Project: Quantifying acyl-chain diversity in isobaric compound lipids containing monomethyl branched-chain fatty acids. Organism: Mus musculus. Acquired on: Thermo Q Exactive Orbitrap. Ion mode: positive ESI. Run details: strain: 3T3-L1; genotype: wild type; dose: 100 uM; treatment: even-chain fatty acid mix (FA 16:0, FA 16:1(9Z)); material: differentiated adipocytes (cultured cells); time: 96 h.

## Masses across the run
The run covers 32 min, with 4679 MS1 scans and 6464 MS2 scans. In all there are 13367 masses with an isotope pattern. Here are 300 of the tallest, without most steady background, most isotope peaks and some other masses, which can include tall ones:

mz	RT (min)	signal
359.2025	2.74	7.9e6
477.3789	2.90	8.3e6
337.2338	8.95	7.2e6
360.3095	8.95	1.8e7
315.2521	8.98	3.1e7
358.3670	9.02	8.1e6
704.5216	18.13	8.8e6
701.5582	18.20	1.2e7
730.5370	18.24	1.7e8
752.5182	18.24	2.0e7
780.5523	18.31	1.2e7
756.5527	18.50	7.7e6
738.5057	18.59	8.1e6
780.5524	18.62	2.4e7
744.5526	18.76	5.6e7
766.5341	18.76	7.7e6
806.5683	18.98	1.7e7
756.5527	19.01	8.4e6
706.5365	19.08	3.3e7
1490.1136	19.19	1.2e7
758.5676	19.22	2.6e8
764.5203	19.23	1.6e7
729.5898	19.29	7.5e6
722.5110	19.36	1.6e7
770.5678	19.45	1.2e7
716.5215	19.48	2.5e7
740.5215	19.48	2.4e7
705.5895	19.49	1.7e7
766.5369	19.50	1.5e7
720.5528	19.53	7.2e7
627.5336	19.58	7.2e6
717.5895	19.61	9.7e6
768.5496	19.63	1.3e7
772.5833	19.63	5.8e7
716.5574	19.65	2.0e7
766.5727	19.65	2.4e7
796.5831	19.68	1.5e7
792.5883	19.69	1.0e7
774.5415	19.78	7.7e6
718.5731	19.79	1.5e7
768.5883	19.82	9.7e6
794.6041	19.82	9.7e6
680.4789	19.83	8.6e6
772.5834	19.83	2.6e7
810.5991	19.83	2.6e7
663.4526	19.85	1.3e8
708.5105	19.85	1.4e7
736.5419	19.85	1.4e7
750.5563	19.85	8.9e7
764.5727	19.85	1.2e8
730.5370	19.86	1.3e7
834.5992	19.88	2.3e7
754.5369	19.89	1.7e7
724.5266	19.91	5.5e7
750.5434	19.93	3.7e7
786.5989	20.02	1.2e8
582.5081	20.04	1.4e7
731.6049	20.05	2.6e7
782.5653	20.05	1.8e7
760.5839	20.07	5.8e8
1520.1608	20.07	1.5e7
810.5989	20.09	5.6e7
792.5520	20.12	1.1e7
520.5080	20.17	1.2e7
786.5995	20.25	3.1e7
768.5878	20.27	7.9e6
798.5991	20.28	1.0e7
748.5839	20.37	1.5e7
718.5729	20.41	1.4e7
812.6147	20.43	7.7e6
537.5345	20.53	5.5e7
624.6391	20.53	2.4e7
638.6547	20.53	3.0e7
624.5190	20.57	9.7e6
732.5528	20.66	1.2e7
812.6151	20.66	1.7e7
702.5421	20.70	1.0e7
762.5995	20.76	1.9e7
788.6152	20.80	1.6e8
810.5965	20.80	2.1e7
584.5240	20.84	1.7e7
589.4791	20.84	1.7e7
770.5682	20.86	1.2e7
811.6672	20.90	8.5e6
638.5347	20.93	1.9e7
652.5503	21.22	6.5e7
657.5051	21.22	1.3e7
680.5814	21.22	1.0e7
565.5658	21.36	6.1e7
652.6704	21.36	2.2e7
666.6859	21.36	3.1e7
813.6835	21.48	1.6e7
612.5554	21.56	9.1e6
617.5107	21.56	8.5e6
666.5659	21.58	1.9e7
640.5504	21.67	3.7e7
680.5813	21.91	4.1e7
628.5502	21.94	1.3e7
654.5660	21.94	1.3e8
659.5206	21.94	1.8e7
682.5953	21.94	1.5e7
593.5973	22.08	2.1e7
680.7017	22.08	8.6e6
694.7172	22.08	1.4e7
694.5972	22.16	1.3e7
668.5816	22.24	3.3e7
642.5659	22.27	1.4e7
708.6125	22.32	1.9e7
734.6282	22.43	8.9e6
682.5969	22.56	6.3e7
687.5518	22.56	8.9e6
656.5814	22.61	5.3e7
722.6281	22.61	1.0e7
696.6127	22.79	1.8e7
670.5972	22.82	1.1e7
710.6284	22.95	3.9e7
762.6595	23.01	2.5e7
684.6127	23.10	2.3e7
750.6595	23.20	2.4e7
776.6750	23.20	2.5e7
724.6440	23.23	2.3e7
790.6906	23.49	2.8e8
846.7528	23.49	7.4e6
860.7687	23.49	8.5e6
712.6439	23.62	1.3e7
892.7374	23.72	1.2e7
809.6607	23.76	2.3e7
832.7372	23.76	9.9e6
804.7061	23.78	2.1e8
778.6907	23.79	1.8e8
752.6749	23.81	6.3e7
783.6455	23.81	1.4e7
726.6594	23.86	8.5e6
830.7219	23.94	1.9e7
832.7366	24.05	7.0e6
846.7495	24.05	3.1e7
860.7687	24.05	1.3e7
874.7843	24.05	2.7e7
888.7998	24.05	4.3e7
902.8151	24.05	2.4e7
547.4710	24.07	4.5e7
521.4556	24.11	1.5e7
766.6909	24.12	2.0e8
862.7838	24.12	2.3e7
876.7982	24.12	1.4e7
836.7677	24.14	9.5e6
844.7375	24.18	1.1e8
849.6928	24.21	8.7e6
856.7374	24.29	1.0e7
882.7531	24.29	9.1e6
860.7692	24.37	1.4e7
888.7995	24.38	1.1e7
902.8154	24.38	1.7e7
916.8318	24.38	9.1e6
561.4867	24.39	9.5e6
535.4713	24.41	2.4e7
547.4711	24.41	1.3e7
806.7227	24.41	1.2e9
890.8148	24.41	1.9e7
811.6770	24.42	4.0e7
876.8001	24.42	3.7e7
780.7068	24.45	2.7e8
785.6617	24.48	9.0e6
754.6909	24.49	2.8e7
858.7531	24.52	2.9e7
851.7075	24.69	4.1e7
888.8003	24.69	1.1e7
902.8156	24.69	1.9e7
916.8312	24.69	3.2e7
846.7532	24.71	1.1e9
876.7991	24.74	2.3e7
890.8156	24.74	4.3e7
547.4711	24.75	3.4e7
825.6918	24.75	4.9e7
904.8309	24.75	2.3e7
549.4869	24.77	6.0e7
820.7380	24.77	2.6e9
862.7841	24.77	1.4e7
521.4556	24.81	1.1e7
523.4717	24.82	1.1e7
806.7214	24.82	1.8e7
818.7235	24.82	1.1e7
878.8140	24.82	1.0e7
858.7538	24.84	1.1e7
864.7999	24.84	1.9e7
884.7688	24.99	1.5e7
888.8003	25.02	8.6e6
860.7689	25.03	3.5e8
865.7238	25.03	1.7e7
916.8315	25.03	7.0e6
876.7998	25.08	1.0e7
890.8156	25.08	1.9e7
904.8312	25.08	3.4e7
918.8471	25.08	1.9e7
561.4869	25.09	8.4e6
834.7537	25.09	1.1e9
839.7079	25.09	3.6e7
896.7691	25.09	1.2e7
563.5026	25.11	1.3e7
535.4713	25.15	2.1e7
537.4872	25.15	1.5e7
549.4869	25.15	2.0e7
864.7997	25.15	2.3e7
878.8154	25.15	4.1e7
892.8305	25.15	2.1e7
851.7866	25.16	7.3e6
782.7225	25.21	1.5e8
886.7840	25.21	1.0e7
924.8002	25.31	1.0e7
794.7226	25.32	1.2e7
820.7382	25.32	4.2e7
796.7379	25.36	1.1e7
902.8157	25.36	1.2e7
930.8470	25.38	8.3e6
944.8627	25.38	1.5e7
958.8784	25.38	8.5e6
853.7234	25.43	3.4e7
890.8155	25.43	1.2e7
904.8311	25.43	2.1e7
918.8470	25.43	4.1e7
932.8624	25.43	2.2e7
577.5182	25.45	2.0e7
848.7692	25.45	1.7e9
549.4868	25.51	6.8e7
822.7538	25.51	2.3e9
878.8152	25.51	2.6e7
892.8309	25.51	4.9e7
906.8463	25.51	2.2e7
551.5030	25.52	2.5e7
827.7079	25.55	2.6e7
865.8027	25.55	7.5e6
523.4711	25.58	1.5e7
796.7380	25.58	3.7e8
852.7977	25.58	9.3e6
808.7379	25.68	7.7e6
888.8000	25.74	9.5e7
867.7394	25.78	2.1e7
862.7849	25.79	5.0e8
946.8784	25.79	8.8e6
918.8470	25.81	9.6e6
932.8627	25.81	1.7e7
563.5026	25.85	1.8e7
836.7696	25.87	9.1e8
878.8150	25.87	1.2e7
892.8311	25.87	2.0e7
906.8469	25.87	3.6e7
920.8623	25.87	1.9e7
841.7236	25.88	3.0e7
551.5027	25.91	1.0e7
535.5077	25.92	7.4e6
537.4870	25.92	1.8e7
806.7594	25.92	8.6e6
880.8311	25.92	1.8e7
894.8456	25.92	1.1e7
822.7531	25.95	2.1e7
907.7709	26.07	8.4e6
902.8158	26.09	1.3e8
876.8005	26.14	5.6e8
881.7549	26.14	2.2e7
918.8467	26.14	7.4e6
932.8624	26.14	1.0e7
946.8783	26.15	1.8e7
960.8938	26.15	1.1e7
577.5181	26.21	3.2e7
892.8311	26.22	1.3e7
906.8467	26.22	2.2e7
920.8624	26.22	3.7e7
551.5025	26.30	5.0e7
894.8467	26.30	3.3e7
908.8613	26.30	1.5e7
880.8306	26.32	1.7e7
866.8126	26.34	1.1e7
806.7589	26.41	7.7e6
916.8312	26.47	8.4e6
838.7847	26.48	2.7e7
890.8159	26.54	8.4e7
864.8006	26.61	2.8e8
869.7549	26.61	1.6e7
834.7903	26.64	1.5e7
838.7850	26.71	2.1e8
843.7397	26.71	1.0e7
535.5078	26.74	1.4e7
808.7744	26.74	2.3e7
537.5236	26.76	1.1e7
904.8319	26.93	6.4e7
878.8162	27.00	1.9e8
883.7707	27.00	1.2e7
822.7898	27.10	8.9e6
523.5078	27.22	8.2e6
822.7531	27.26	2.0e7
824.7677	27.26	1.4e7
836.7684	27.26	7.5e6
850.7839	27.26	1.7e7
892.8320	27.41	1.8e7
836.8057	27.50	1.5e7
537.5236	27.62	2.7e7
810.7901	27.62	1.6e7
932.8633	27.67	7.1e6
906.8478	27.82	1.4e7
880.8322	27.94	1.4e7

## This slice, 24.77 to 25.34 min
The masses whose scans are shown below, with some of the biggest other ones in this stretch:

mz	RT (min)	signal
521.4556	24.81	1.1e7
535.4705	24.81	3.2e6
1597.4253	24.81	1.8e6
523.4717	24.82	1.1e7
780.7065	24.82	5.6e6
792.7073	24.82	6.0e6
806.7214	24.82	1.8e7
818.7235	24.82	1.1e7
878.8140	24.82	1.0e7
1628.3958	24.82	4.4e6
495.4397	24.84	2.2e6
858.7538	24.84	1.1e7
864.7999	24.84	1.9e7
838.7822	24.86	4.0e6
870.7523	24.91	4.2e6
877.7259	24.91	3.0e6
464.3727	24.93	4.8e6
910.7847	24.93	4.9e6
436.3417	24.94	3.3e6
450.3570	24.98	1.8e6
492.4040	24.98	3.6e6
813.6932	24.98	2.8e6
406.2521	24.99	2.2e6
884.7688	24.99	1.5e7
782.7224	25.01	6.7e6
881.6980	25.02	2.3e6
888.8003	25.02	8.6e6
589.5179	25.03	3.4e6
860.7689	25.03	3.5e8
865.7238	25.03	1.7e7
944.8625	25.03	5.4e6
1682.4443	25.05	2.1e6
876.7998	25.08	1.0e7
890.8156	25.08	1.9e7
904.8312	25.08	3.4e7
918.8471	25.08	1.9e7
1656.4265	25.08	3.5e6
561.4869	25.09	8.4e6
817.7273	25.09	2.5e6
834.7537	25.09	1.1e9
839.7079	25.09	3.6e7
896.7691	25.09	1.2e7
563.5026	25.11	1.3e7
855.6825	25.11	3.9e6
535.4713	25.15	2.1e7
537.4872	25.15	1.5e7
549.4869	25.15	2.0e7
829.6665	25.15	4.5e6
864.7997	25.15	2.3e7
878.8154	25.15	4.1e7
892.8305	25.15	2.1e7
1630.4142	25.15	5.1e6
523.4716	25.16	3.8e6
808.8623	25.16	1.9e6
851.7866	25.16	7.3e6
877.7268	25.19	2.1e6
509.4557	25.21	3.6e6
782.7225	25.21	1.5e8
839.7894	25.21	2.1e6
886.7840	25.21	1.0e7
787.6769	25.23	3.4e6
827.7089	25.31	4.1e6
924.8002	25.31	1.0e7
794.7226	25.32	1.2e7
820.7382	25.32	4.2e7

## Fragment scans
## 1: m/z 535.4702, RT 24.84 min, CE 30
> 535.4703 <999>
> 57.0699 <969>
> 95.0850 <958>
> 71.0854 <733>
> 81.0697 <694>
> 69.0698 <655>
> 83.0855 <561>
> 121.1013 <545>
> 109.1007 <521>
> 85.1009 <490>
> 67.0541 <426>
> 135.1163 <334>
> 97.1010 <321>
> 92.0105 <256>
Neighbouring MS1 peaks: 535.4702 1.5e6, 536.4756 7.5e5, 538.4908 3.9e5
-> C34H63O4+; most likely C34H64O5 as [M+H-H2O]+. No structure assigned. (p = 0.79). Likely class: Glycerolipids.
Peak formulas, by exact mass: 535.4703 precursor; 135.1163 C10H15+; 121.1013 C9H13+; 109.1007 C8H13+; 97.1010 C7H13+; 95.0850 C7H11+; 85.1009 C6H13+; 83.0855 C6H11+; 81.0697 C6H9+; 71.0854 C5H11+; 69.0698 C5H9+; 67.0541 C5H7+; 57.0699 C4H9+

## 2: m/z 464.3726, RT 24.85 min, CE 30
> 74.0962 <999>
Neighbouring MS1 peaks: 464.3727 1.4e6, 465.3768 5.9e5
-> Tentative composition C28H50NO4+. (p = 0.67). Likely class: Steroids and steroid derivatives.
Peak formulas, by exact mass: 74.0962 C4H12N+

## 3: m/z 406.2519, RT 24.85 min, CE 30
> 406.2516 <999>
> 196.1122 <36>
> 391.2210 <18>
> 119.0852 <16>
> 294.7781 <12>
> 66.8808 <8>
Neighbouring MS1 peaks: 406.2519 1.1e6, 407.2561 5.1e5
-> Tentatively diAMS, CC(C)(c1ccccc1)c1ccc(Nc2ccc(C(C)(C)c3ccccc3)cc2)cc1 (C30H31N, [M+H]+). (p = 0.68).
Candidates for C30H31N [M+H]+, with the chance of each: diAMS, CC(C)(c1ccccc1)c1ccc(Nc2ccc(C(C)(C)c3ccccc3)cc2)cc1 68%; 3-methyl-N,N-bis(4-methylphenyl)-4-(3-phenylpropyl)aniline, Cc1ccc(N(c2ccc(C)cc2)c2ccc(CCCc3ccccc3)c(C)c2)cc1 5%; not listed 27%
Peak formulas, by exact mass: 406.2516 precursor; 196.1122 C14H14N+; 119.0852 C9H11+

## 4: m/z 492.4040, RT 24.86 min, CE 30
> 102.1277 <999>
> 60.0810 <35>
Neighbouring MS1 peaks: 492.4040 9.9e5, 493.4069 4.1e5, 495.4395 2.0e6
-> Tentative composition C30H54NO4+. (p = 0.81)

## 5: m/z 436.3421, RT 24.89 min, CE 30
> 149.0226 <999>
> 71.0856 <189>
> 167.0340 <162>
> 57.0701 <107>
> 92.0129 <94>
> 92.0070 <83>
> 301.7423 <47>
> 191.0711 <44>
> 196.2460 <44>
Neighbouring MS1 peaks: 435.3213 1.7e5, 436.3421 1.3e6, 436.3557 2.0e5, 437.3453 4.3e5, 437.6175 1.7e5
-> C26H46NO4+; most likely C26H42O4 as [M+NH4]+. No structure assigned. (p = 0.91). Likely class: Benzene and substituted derivatives.
Candidates for C26H42O4 [M+NH4]+, with the chance of each: Dinonyl phthalate, CCCCCCCCCOC(=O)c1ccccc1C(=O)OCCCCCCCCC 11%; Octyl decyl phthalate, CCCCCCCCCCOC(=O)c1ccccc1C(=O)OCCCCCCCC 5%; 1-O-heptyl 2-O-undecyl benzene-1,2-dicarboxylate, CCCCCCCCCCCOC(=O)c1ccccc1C(=O)OCCCCCCC 4%; bis(2-ethylheptyl) benzene-1,2-dicarboxylate, CCCCCC(CC)COC(=O)c1ccccc1C(=O)OCC(CC)CCCCC 3%; not listed 77%
Peak formulas, by exact mass: 167.0340 C8H7O4+; 149.0226 C8H5O3+; 71.0856 C5H11+; 57.0701 C4H9+

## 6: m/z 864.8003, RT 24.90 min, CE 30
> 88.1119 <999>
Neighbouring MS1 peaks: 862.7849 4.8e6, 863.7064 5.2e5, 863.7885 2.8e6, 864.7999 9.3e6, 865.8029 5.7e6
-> Tentative composition C54H106NO6+. (p = 0.89)

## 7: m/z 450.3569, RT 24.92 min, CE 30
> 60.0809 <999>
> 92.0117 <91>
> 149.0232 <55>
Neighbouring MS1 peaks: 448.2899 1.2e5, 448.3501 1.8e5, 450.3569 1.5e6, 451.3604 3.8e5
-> The ion is C27H48NO4+. A better scan would help confirm this. (p = 0.95).
Peak formulas, by exact mass: 149.0232 C8H5O3+; 60.0809 C3H10N+

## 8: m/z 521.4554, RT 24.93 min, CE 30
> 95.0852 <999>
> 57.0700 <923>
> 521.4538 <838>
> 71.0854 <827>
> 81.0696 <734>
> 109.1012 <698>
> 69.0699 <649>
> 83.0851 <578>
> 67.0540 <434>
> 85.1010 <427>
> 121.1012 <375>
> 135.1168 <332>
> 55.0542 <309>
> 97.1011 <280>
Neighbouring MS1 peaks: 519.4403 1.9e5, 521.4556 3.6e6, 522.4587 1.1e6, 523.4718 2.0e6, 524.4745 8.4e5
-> The ion is C33H61O4+. (p = 0.99). Likely class: Glycerolipids.
Peak formulas, by exact mass: 521.4538 precursor; 135.1168 C10H15+; 121.1012 C9H13+; 109.1012 C8H13+; 97.1011 C7H13+; 95.0852 C7H11+; 85.1010 C6H13+; 83.0851 C6H11+; 81.0696 C6H9+; 71.0854 C5H11+; 69.0699 C5H9+; 67.0540 C5H7+; 57.0700 C4H9+; 55.0542 C4H7+

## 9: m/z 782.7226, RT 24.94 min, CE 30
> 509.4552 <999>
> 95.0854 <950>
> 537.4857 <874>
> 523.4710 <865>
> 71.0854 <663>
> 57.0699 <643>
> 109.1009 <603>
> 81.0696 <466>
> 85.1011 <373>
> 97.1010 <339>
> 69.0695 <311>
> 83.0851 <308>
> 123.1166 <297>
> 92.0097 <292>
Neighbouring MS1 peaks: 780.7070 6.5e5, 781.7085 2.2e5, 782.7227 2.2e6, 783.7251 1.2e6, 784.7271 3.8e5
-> Lipid: TG 45:0 (C48H92O6, [M+NH4]+).
Peak formulas, by exact mass: 537.4857 C34H65O4+; 523.4710 C33H63O4+; 509.4552 C32H61O4+; 123.1166 C9H15+; 109.1009 C8H13+; 97.1010 C7H13+; 95.0854 C7H11+; 85.1011 C6H13+; 83.0851 C6H11+; 81.0696 C6H9+; 71.0854 C5H11+; 69.0695 C5H9+; 57.0699 C4H9+

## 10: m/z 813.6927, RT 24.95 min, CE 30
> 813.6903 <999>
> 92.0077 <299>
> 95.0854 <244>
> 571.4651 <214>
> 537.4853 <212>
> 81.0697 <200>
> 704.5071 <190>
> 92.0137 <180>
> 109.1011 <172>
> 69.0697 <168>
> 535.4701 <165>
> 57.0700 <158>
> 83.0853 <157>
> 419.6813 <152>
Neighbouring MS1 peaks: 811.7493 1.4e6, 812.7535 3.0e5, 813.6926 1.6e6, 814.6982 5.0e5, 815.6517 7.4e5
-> Tentative composition C52H93O6+. A better scan would help confirm this.

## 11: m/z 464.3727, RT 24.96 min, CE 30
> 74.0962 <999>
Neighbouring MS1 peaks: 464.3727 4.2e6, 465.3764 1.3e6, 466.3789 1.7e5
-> Tentative composition C28H50NO4+. (p = 0.78).
Peak formulas, by exact mass: 74.0962 C4H12N+

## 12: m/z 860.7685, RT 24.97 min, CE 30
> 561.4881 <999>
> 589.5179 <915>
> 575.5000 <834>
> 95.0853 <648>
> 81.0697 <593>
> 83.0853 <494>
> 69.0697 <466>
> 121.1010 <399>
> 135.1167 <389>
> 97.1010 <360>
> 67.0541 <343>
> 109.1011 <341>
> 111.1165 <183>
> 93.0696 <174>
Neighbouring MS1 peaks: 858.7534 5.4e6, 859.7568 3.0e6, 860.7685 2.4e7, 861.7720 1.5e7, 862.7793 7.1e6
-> [M+NH4]+ of TG 51:3, C54H98O6 (rule-based lipid annotation).
Peak formulas, by exact mass: 589.5179 C38H69O4+; 575.5000 C37H67O4+; 561.4881 C36H65O4+; 135.1167 C10H15+; 121.1010 C9H13+; 111.1165 C8H15+; 109.1011 C8H13+; 97.1010 C7H13+; 95.0853 C7H11+; 93.0696 C7H9+; 83.0853 C6H11+; 81.0697 C6H9+; 69.0697 C5H9+; 67.0541 C5H7+

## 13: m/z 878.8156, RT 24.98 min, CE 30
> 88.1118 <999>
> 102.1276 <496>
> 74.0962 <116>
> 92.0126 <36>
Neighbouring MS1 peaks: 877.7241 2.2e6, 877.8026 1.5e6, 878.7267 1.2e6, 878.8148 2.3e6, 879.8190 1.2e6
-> Tentative composition C55H108NO6+. (p = 0.83) Likely class: Glycerolipids.

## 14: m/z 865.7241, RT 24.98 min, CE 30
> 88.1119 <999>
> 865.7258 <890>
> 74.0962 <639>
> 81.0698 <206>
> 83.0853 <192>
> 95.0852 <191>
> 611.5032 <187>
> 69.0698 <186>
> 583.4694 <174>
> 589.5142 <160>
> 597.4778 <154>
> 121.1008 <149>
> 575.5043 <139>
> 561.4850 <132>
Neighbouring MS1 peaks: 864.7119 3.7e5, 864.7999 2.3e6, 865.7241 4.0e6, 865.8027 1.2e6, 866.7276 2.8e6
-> Elutes with scan 12, and together they fit one molecule, C54H98O6, as [M+NH4]+ there and [M+Na]+ here. The ion is then C54H98NaO6+.

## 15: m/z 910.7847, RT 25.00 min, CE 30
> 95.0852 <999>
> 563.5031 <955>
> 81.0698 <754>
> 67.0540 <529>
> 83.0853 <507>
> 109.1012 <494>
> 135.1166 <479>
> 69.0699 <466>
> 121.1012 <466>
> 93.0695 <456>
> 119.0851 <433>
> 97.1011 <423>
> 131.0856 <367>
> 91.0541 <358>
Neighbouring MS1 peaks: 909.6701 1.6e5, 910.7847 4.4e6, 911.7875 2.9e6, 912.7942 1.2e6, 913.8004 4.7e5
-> Tentative composition C58H104NO6+.
Peak formulas, by exact mass: 563.5031 C36H67O4+; 135.1166 C10H15+; 131.0856 C10H11+; 121.1012 C9H13+; 119.0851 C9H11+; 109.1012 C8H13+; 97.1011 C7H13+; 95.0852 C7H11+; 93.0695 C7H9+; 91.0541 C7H7+; 83.0853 C6H11+; 81.0698 C6H9+; 69.0699 C5H9+; 67.0540 C5H7+

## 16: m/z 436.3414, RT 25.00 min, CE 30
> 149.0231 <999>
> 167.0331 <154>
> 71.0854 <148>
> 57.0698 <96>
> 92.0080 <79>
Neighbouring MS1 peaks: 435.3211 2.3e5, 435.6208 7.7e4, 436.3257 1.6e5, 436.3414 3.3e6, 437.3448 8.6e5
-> C26H46NO4+; most likely C26H42O4 as [M+NH4]+. No structure assigned. (p = 0.92). Likely class: Benzene and substituted derivatives.
Candidates for C26H42O4 [M+NH4]+, with the chance of each: Dinonyl phthalate, CCCCCCCCCOC(=O)c1ccccc1C(=O)OCCCCCCCCC 11%; Octyl decyl phthalate, CCCCCCCCCCOC(=O)c1ccccc1C(=O)OCCCCCCCC 5%; 1-O-heptyl 2-O-undecyl benzene-1,2-dicarboxylate, CCCCCCCCCCCOC(=O)c1ccccc1C(=O)OCCCCCCC 4%; bis(2-ethylheptyl) benzene-1,2-dicarboxylate, CCCCCC(CC)COC(=O)c1ccccc1C(=O)OCC(CC)CCCCC 3%; not listed 77%
Peak formulas, by exact mass: 167.0331 C8H7O4+; 149.0231 C8H5O3+; 71.0854 C5H11+; 57.0698 C4H9+

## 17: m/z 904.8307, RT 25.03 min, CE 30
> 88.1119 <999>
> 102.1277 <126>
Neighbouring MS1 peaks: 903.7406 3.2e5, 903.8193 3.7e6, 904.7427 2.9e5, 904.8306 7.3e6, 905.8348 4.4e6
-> Tentative composition C57H110NO6+. (p = 0.83) Likely class: Glycerolipids.

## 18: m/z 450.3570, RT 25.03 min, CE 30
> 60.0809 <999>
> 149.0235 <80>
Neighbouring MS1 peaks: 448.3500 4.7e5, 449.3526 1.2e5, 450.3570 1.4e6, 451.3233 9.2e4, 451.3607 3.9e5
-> The ion is C27H48NO4+. A better scan would help confirm this. (p = 0.95).
Peak formulas, by exact mass: 149.0235 C8H5O3+; 60.0809 C3H10N+

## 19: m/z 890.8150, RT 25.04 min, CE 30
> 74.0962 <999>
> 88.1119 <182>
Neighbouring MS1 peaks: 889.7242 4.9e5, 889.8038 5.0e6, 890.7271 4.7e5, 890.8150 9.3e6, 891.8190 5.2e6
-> Tentative composition C56H108NO6+. (p = 0.84) Likely class: Glycerolipids.

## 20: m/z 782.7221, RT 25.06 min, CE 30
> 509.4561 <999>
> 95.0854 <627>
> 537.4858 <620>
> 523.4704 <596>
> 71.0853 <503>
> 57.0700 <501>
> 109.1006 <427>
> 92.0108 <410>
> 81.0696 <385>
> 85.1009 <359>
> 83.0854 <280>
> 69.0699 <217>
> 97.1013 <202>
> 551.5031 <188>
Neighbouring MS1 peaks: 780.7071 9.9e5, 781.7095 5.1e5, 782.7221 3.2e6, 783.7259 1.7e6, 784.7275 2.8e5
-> triacylglycerol; TG 45:0; C48H92O6; [M+NH4]+.
Peak formulas, by exact mass: 551.5031 C35H67O4+; 537.4858 C34H65O4+; 523.4704 C33H63O4+; 509.4561 C32H61O4+; 109.1006 C8H13+; 97.1013 C7H13+; 95.0854 C7H11+; 85.1009 C6H13+; 83.0854 C6H11+; 81.0696 C6H9+; 71.0853 C5H11+; 69.0699 C5H9+; 57.0700 C4H9+

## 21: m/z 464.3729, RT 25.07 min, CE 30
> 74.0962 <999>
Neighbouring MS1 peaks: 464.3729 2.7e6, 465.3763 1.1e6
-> Tentative composition C28H50NO4+. (p = 0.67). Likely class: Steroids and steroid derivatives.
Peak formulas, by exact mass: 74.0962 C4H12N+

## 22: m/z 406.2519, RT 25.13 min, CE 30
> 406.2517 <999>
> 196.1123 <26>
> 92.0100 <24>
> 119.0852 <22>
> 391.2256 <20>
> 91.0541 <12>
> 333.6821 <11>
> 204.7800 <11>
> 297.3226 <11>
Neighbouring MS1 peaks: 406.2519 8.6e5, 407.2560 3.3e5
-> Tentatively diAMS, CC(C)(c1ccccc1)c1ccc(Nc2ccc(C(C)(C)c3ccccc3)cc2)cc1 (C30H31N, [M+H]+).

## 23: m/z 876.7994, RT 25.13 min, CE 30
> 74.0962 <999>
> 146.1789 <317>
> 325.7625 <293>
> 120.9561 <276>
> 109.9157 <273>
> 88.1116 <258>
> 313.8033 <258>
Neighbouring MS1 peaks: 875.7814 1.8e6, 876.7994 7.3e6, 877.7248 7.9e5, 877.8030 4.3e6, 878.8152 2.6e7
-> Tentative composition C55H106NO6+. Some main peaks are unassigned, so the spectrum may be mixed.

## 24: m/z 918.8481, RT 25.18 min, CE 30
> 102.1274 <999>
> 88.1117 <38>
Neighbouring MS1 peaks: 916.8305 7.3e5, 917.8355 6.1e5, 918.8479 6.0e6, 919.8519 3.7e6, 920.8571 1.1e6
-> Tentative composition C58H112NO6+. (p = 0.88) Likely class: Glycerolipids.

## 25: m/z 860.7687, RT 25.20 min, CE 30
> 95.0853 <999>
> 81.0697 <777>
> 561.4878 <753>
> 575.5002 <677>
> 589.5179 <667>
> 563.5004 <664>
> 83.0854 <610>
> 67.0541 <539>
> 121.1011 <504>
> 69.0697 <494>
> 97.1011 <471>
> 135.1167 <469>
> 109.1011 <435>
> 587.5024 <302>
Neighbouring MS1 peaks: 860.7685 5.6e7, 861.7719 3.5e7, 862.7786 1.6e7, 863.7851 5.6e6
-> Level 3: TG 51:3 | C54H98O6 | [M+NH4]+.
Peak formulas, by exact mass: 589.5179 C38H69O4+; 587.5024 C38H67O4+; 575.5002 C37H67O4+; 563.5004 C36H67O4+; 561.4878 C36H65O4+; 135.1167 C10H15+; 121.1011 C9H13+; 109.1011 C8H13+; 97.1011 C7H13+; 95.0853 C7H11+; 83.0854 C6H11+; 81.0697 C6H9+; 69.0697 C5H9+; 67.0541 C5H7+

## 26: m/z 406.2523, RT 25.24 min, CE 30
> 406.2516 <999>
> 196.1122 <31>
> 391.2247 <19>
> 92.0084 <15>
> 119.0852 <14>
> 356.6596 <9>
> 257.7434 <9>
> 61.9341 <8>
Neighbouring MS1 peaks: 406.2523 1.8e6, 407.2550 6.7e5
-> The ion is C30H32N+. A better scan would help confirm this.

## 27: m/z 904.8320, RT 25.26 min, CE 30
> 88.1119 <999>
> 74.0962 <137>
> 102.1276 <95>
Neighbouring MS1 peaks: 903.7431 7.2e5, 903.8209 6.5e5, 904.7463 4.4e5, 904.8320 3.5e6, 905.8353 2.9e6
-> Tentative composition C57H110NO6+. (p = 0.83) Likely class: Glycerolipids.

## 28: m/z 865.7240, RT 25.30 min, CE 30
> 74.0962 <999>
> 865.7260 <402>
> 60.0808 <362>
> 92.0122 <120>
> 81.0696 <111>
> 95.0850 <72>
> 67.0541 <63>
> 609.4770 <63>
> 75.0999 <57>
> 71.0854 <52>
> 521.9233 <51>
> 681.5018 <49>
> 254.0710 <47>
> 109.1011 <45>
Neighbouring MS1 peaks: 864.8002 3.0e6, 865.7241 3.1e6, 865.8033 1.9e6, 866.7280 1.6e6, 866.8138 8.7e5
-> This mass peaks at the same time as that of scan 12, and together they fit one molecule, C54H98O6, as [M+NH4]+ there and [M+Na]+ here. The ion is then C54H98NaO6+.

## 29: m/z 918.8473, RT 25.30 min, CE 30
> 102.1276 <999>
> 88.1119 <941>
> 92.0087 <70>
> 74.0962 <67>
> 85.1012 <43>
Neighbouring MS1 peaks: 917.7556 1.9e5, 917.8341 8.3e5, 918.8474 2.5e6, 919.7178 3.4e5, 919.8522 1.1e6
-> Tentative composition C58H112NO6+. A better scan would help confirm this. (p = 0.80).
Peak formulas, by exact mass: 85.1012 C6H13+

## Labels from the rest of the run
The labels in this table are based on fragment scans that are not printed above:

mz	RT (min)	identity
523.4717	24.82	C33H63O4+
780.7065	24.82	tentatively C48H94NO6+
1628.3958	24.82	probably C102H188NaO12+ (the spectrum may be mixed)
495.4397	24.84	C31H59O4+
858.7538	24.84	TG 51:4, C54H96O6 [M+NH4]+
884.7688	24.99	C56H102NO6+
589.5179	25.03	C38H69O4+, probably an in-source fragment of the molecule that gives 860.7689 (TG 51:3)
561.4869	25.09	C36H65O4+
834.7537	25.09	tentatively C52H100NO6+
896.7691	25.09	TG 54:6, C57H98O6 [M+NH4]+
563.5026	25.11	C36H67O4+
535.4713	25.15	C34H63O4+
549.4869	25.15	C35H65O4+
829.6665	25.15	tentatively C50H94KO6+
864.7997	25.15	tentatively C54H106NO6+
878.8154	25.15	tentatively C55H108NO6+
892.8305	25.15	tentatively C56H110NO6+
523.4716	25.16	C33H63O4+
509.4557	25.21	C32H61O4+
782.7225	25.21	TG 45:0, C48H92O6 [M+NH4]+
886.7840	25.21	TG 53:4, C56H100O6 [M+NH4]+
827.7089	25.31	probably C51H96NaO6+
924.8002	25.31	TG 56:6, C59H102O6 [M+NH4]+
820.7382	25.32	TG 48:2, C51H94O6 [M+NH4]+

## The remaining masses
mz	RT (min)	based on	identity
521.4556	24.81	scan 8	C33H61O4+
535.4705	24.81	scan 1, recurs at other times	probably C34H64O5 [M+H-H2O]+ (perhaps background, or a peak's tail)
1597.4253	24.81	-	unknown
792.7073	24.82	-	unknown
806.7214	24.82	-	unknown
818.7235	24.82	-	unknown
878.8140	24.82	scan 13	tentatively C55H108NO6+
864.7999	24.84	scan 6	tentatively C54H106NO6+
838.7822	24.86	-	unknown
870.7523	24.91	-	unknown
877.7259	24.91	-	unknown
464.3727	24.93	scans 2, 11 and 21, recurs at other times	tentatively C28H50NO4+ (perhaps background, or a peak's tail)
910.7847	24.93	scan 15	tentatively C58H104NO6+
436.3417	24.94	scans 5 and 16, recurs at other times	probably C26H42O4 [M+NH4]+ (perhaps background, or a peak's tail)
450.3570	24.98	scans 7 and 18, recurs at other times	probably C27H48NO4+ (perhaps background, or a peak's tail)
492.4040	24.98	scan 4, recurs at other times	tentatively C30H54NO4+ (perhaps background, or a peak's tail)
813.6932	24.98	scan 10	tentatively C52H93O6+
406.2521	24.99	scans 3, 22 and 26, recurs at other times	tentatively diAMS, C30H31N [M+H]+, usually a lab contaminant (perhaps background, or a peak's tail)
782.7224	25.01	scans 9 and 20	TG 45:0, C48H92O6 [M+NH4]+
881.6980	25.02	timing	probably [M+K]+ of the molecule that gives 860.7689 (TG 51:3)
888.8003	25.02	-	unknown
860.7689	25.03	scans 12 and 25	TG 51:3, C54H98O6 [M+NH4]+
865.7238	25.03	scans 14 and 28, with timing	probably [M+Na]+ of the molecule that gives 860.7689 (TG 51:3)
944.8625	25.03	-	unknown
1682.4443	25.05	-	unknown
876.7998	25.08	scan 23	tentatively C55H106NO6+ (the spectrum may be mixed)
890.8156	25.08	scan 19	tentatively C56H108NO6+
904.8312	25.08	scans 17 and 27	tentatively C57H110NO6+
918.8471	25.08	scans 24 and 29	tentatively C58H112NO6+
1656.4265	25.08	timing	probably [2M+Na]+ of the molecule that gives 834.7537 (tentatively C52H96O6)
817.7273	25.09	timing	probably [M+H]+ of the molecule that gives 834.7537 (tentatively C52H96O6)
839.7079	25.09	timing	probably [M+Na]+ of the molecule that gives 834.7537 (tentatively C52H96O6)
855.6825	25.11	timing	probably [M+K]+ of the molecule that gives 834.7537 (tentatively C52H96O6)
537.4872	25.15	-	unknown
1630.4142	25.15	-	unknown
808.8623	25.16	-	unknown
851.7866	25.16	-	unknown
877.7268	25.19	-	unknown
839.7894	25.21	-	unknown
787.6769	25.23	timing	probably [M+Na]+ of the molecule that gives 782.7225 (TG 45:0)
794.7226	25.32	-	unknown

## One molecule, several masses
- At 25.03 min, 4 masses probably come from one molecule, TG 51:3 (C54H98O6): 860.7689 [M+NH4]+, 865.7238 [M+Na]+, 881.6980 [M+K]+ and 589.5179 fragment.
- At 25.09 min, 5 masses probably come from one molecule, C52H96O6: 834.7537 [M+NH4]+, 817.7273 [M+H]+, 839.7079 [M+Na]+, 855.6825 [M+K]+ and 1656.4265 [2M+Na]+.
- At 25.21 min, 2 masses probably come from one molecule, TG 45:0 (C48H92O6): 782.7225 [M+NH4]+ and 787.6769 [M+Na]+.